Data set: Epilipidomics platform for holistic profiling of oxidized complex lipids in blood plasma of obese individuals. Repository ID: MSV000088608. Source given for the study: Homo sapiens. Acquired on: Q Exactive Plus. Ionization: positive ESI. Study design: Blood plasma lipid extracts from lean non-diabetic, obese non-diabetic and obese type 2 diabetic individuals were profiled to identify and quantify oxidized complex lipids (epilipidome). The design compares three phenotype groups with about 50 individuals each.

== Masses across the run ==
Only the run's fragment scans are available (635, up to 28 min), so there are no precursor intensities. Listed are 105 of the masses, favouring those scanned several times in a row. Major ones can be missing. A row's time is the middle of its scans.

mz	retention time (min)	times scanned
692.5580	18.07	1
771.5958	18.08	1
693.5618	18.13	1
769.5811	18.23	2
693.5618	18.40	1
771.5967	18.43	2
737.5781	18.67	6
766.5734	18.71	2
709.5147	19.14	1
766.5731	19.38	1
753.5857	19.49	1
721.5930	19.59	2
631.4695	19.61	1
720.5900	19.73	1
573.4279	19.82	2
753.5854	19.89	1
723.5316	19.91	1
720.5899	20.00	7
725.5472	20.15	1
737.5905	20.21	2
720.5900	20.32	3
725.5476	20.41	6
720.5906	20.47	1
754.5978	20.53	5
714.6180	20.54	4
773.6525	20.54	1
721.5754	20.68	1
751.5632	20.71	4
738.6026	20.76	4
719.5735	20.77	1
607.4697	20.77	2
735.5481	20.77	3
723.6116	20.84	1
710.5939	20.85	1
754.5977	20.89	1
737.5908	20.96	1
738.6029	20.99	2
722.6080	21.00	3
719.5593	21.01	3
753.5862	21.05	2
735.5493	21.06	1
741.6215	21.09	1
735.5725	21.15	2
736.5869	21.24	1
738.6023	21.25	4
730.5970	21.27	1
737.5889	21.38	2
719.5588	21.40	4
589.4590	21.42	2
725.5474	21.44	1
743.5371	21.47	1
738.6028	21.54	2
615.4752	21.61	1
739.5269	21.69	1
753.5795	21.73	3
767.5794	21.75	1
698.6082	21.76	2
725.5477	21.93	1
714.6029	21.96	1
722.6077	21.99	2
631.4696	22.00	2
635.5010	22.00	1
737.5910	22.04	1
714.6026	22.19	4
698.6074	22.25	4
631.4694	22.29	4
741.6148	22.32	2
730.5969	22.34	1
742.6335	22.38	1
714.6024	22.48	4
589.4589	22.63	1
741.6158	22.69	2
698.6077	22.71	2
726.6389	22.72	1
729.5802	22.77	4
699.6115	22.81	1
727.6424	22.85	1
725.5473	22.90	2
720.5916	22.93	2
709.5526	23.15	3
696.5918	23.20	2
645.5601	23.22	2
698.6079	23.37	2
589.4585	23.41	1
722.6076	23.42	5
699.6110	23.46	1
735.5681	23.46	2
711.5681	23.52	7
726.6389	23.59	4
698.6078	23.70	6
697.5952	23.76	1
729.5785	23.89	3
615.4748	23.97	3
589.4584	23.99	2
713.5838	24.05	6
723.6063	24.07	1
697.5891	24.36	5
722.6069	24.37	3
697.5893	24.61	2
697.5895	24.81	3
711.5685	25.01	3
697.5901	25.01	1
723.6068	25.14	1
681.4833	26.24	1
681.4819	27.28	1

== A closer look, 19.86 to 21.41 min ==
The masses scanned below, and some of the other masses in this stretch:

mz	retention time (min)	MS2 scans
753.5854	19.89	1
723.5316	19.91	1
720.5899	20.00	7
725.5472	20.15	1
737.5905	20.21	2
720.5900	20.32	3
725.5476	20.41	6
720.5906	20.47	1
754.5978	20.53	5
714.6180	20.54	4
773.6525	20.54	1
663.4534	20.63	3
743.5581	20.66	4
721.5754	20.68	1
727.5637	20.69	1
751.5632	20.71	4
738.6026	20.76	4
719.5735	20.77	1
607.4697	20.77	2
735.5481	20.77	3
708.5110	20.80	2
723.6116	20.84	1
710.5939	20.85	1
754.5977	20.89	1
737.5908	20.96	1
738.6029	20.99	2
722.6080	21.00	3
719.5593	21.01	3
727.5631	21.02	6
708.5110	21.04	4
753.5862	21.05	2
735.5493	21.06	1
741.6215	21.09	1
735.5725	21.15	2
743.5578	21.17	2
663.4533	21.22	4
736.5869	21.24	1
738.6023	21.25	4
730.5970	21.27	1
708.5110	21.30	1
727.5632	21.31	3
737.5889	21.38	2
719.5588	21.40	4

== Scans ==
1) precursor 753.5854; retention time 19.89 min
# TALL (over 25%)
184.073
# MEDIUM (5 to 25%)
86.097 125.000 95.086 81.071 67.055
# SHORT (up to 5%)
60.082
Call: By mass alone: 95.086 C7H11+, 86.097 C5H12N+, 81.071 C6H9+.

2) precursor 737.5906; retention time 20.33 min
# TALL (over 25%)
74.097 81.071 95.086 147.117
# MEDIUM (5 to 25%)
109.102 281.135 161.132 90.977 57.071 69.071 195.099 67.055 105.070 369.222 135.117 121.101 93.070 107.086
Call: By mass alone: 109.102 C8H13+, 107.086 C8H11+, 105.070 C8H9+, 95.086 C7H11+, 93.070 C7H9+, 81.071 C6H9+, 74.097 C4H12N+.

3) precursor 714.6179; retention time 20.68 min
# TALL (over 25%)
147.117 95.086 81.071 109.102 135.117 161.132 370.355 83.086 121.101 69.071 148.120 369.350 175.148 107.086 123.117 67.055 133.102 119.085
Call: Probably CE 22:6, C49H76O2, as [M+NH4]+. Estimated probability 0.76.
Annotated peaks: 67.055: C5H7+ | 69.071: C5H9+ | 81.071: C6H9+ | 83.086: C6H11+ | 95.086: C7H11+ | 107.086: C8H11+ | 109.102: C8H13+ | 119.085: C9H11+ | 123.117: C9H15+ | 175.148: C13H19+

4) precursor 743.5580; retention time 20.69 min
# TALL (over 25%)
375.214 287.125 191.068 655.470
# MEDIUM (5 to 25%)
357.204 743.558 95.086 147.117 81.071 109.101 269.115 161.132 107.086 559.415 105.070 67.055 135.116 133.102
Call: Ion formula probably C47H76NaO5+.

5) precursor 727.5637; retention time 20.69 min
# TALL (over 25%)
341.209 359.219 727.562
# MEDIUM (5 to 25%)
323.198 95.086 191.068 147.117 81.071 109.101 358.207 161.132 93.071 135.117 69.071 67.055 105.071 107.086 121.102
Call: Ion formula probably C47H76NaO4+.

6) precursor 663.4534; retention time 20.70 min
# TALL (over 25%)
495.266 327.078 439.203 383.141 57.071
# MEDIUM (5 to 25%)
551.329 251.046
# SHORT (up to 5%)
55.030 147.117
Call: The ion is C42H64O4P+.

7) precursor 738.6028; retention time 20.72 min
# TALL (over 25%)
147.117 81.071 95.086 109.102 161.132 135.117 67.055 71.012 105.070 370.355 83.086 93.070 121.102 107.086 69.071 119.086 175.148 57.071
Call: C47H80NO5+; most likely C47H76O5 as [M+NH4]+. No structure assigned. Estimated probability 0.87.
Structure candidates for C47H76O5 [M+NH4]+, most likely first: 0.35 CCCCCC(O)C=CC1C(=O)CC(O)C1CC=CCCCC(=O)OC1CCC2(C)C(=CCC3C2CCC2(C)C(C(C)CCCC(C)C)CCC32)C1 | 0.65 none of these
Annotated peaks: 57.071: C4H9+ | 67.055: C5H7+ | 69.071: C5H9+ | 81.071: C6H9+ | 83.086: C6H11+ | 93.070: C7H9+ | 95.086: C7H11+ | 105.070: C8H9+ | 107.086: C8H11+ | 109.102: C8H13+ | 119.086: C9H11+ | 175.148: C13H19+

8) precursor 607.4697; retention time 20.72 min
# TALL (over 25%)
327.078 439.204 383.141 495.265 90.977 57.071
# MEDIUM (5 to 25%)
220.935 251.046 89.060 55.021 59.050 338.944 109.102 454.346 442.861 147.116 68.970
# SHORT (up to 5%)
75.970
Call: By mass alone: 109.102 C8H13+, 89.060 C4H9O2+.

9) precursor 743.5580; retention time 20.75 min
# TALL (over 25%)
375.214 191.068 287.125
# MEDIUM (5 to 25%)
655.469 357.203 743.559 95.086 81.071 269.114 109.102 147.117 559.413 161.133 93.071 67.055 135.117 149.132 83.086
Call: Ion formula probably C47H76NaO5+.

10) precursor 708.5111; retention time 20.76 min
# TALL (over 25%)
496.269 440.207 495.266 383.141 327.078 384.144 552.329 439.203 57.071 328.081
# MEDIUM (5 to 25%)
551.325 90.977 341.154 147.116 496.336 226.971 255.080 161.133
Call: Not annotated.

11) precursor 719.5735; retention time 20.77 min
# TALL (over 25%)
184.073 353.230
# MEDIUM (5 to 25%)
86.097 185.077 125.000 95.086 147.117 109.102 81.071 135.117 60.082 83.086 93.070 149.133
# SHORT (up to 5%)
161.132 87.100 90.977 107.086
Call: By mass alone: 149.133 C11H17+, 109.102 C8H13+, 95.086 C7H11+, 93.070 C7H9+, 86.097 C5H12N+, 83.086 C6H11+, 81.071 C6H9+.

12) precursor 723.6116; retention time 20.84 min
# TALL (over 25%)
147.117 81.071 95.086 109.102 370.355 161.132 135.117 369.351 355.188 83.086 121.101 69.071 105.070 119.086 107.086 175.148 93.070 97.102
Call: Tentatively the lipid CE 20:4;O2 (C47H76O4, [M+NH4]+). The selected precursor is its M+1 isotope peak. Estimated probability 0.60.

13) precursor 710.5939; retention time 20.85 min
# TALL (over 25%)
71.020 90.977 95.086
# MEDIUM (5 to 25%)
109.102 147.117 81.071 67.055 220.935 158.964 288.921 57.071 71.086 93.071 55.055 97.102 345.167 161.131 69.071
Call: By mass alone: 109.102 C8H13+, 97.102 C7H13+, 95.086 C7H11+, 93.071 C7H9+, 81.071 C6H9+.

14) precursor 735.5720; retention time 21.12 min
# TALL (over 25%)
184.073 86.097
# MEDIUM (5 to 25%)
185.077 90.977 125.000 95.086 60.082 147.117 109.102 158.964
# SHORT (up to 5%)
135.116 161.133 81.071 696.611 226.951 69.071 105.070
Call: By mass alone: 109.102 C8H13+, 95.086 C7H11+, 86.097 C5H12N+.

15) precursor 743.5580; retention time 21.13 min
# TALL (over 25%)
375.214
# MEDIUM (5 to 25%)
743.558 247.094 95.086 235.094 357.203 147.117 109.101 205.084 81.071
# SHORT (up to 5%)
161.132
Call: Ion formula probably C47H76NaO5+. Another ion of the same compound would help confirm this.

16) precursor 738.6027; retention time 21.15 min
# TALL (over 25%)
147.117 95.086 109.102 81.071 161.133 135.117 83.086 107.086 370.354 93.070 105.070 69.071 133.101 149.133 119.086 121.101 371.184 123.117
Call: C47H80NO5+; most likely C47H76O5 as [M+NH4]+. No structure assigned. Estimated probability 0.87.
Structure candidates for C47H76O5 [M+NH4]+, most likely first: 0.35 CCCCCC(O)C=CC1C(=O)CC(O)C1CC=CCCCC(=O)OC1CCC2(C)C(=CCC3C2CCC2(C)C(C(C)CCCC(C)C)CCC32)C1 | 0.65 none of these
Annotated peaks: 69.071: C5H9+ | 81.071: C6H9+ | 83.086: C6H11+ | 93.070: C7H9+ | 95.086: C7H11+ | 105.070: C8H9+ | 107.086: C8H11+ | 109.102: C8H13+ | 119.086: C9H11+ | 123.117: C9H15+ | 149.133: C11H17+

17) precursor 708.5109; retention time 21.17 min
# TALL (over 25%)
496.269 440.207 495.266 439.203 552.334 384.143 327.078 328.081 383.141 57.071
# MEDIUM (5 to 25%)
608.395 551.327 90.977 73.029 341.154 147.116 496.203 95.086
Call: By mass alone: 95.086 C7H11+, 73.029 C3H5O2+.

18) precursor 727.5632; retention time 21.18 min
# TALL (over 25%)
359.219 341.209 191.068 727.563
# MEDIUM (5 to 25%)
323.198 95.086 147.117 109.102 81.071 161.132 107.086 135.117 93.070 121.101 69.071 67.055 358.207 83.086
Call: Ion formula probably C47H76NaO4+.

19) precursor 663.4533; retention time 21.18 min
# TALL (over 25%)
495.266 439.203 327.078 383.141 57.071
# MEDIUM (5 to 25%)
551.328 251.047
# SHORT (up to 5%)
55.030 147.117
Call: The ion is C42H64O4P+.

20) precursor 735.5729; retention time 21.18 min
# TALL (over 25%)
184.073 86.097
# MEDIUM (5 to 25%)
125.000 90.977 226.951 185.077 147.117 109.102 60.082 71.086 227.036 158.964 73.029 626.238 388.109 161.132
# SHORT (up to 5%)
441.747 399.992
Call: By mass alone: 109.102 C8H13+, 86.097 C5H12N+.

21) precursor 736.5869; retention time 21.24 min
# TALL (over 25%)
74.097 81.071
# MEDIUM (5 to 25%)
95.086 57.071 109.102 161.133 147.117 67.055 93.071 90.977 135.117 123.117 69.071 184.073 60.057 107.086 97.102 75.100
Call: Formula candidates: C47H78NO5+, score 0.59. If C47H78NO5+: fragments: 123.117 C9H15+, 109.102 C8H13+, 107.086 C8H11+, 97.102 C7H13+, 95.086 C7H11+, 93.071 C7H9+, 81.071 C6H9+, 69.071 C5H9+, 67.055 C5H7+, 57.071 C4H9+.

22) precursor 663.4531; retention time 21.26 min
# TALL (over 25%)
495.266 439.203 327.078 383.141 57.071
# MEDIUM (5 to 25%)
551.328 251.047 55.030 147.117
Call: The ion is C42H64O4P+.

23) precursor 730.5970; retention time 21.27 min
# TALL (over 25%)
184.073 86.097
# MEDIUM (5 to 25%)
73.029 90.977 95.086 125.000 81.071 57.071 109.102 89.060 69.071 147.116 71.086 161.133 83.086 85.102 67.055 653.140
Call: By mass alone: 109.102 C8H13+, 95.086 C7H11+, 89.060 C4H9O2+, 86.097 C5H12N+, 85.102 C6H13+, 81.071 C6H9+, 71.086 C5H11+.

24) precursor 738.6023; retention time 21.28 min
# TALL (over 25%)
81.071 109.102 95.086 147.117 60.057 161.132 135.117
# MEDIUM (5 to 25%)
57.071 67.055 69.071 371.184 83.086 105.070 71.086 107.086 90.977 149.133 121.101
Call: C47H80NO5+; most likely C47H76O5 as [M+NH4]+. No structure assigned. Estimated probability 0.87.
Structure candidates for C47H76O5 [M+NH4]+, most likely first: 0.35 CCCCCC(O)C=CC1C(=O)CC(O)C1CC=CCCCC(=O)OC1CCC2(C)C(=CCC3C2CCC2(C)C(C(C)CCCC(C)C)CCC32)C1 | 0.65 none of these
Annotated peaks: 57.071: C4H9+ | 67.055: C5H7+ | 69.071: C5H9+ | 71.086: C5H11+ | 81.071: C6H9+ | 83.086: C6H11+ | 95.086: C7H11+ | 105.070: C8H9+ | 107.086: C8H11+ | 109.102: C8H13+ | 149.133: C11H17+

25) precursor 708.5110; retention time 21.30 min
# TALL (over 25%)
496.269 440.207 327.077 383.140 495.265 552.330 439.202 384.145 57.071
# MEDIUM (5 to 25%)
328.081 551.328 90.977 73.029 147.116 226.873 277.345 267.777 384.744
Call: By mass alone: 73.029 C3H5O2+.

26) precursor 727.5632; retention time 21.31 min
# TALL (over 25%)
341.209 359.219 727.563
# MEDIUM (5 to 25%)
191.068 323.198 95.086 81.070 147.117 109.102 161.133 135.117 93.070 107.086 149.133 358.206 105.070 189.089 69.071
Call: Ion formula probably C47H76NaO4+.

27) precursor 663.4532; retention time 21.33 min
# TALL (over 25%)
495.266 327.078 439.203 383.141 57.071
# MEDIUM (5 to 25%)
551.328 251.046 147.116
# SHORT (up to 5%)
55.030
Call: The ion is C42H64O4P+.

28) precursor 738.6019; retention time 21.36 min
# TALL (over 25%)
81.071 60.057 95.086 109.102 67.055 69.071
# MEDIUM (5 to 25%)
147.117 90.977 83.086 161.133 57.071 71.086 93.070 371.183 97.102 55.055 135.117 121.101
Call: C47H80NO5+; most likely C47H76O5 as [M+NH4]+. No structure assigned. Estimated probability 0.85.
Structure candidates for C47H76O5 [M+NH4]+, most likely first: 0.35 CCCCCC(O)C=CC1C(=O)CC(O)C1CC=CCCCC(=O)OC1CCC2(C)C(=CCC3C2CCC2(C)C(C(C)CCCC(C)C)CCC32)C1 | 0.65 none of these
Annotated peaks: 55.055: C4H7+ | 57.071: C4H9+ | 67.055: C5H7+ | 69.071: C5H9+ | 71.086: C5H11+ | 81.071: C6H9+ | 83.086: C6H11+ | 93.070: C7H9+ | 95.086: C7H11+ | 97.102: C7H13+ | 109.102: C8H13+

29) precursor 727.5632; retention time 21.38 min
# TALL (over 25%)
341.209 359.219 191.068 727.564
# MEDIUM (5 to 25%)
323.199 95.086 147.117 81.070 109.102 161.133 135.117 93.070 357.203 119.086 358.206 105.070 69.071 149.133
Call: Ion formula probably C47H76NaO4+.

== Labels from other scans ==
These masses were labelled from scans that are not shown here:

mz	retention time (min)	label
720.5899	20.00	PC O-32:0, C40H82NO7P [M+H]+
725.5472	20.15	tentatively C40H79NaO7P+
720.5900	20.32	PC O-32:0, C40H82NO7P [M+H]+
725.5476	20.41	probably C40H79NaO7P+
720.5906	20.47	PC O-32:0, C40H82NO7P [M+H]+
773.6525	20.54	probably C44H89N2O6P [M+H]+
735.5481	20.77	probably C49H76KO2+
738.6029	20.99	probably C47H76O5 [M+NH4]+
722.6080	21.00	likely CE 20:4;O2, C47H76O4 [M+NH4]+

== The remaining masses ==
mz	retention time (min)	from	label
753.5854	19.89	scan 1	not assigned
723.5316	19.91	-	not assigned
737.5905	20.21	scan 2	not assigned
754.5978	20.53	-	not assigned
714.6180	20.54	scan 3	likely CE 22:6, C49H76O2 [M+NH4]+
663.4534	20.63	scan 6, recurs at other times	probably C42H64O4P+ (perhaps background, or a peak's tail)
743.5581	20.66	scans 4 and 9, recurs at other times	tentatively C47H76NaO5+ (perhaps background, or a peak's tail)
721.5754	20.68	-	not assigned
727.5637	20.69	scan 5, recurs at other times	tentatively C47H76NaO4+ (perhaps background, or a peak's tail)
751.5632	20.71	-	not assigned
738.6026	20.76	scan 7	probably C47H76O5 [M+NH4]+
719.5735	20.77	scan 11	not assigned
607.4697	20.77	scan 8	not assigned
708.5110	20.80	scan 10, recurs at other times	not assigned (perhaps background, or a peak's tail)
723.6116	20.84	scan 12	perhaps an isotope peak of C47H80NO4+
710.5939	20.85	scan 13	not assigned
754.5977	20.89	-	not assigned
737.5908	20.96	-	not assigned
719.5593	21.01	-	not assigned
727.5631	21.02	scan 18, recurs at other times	tentatively C47H76NaO4+ (perhaps background, or a peak's tail)
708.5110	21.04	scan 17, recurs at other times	not assigned (perhaps background, or a peak's tail)
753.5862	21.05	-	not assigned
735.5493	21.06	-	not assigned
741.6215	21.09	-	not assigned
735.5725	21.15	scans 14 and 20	not assigned
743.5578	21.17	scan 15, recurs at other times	tentatively C47H76NaO5+ (perhaps background, or a peak's tail)
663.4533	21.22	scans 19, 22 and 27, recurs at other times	probably C42H64O4P+ (perhaps background, or a peak's tail)
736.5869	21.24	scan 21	not assigned
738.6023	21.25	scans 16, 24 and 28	probably C47H76O5 [M+NH4]+
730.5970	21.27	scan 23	not assigned
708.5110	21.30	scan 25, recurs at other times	not assigned (perhaps background, or a peak's tail)
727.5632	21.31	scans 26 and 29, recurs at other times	tentatively C47H76NaO4+ (perhaps background, or a peak's tail)
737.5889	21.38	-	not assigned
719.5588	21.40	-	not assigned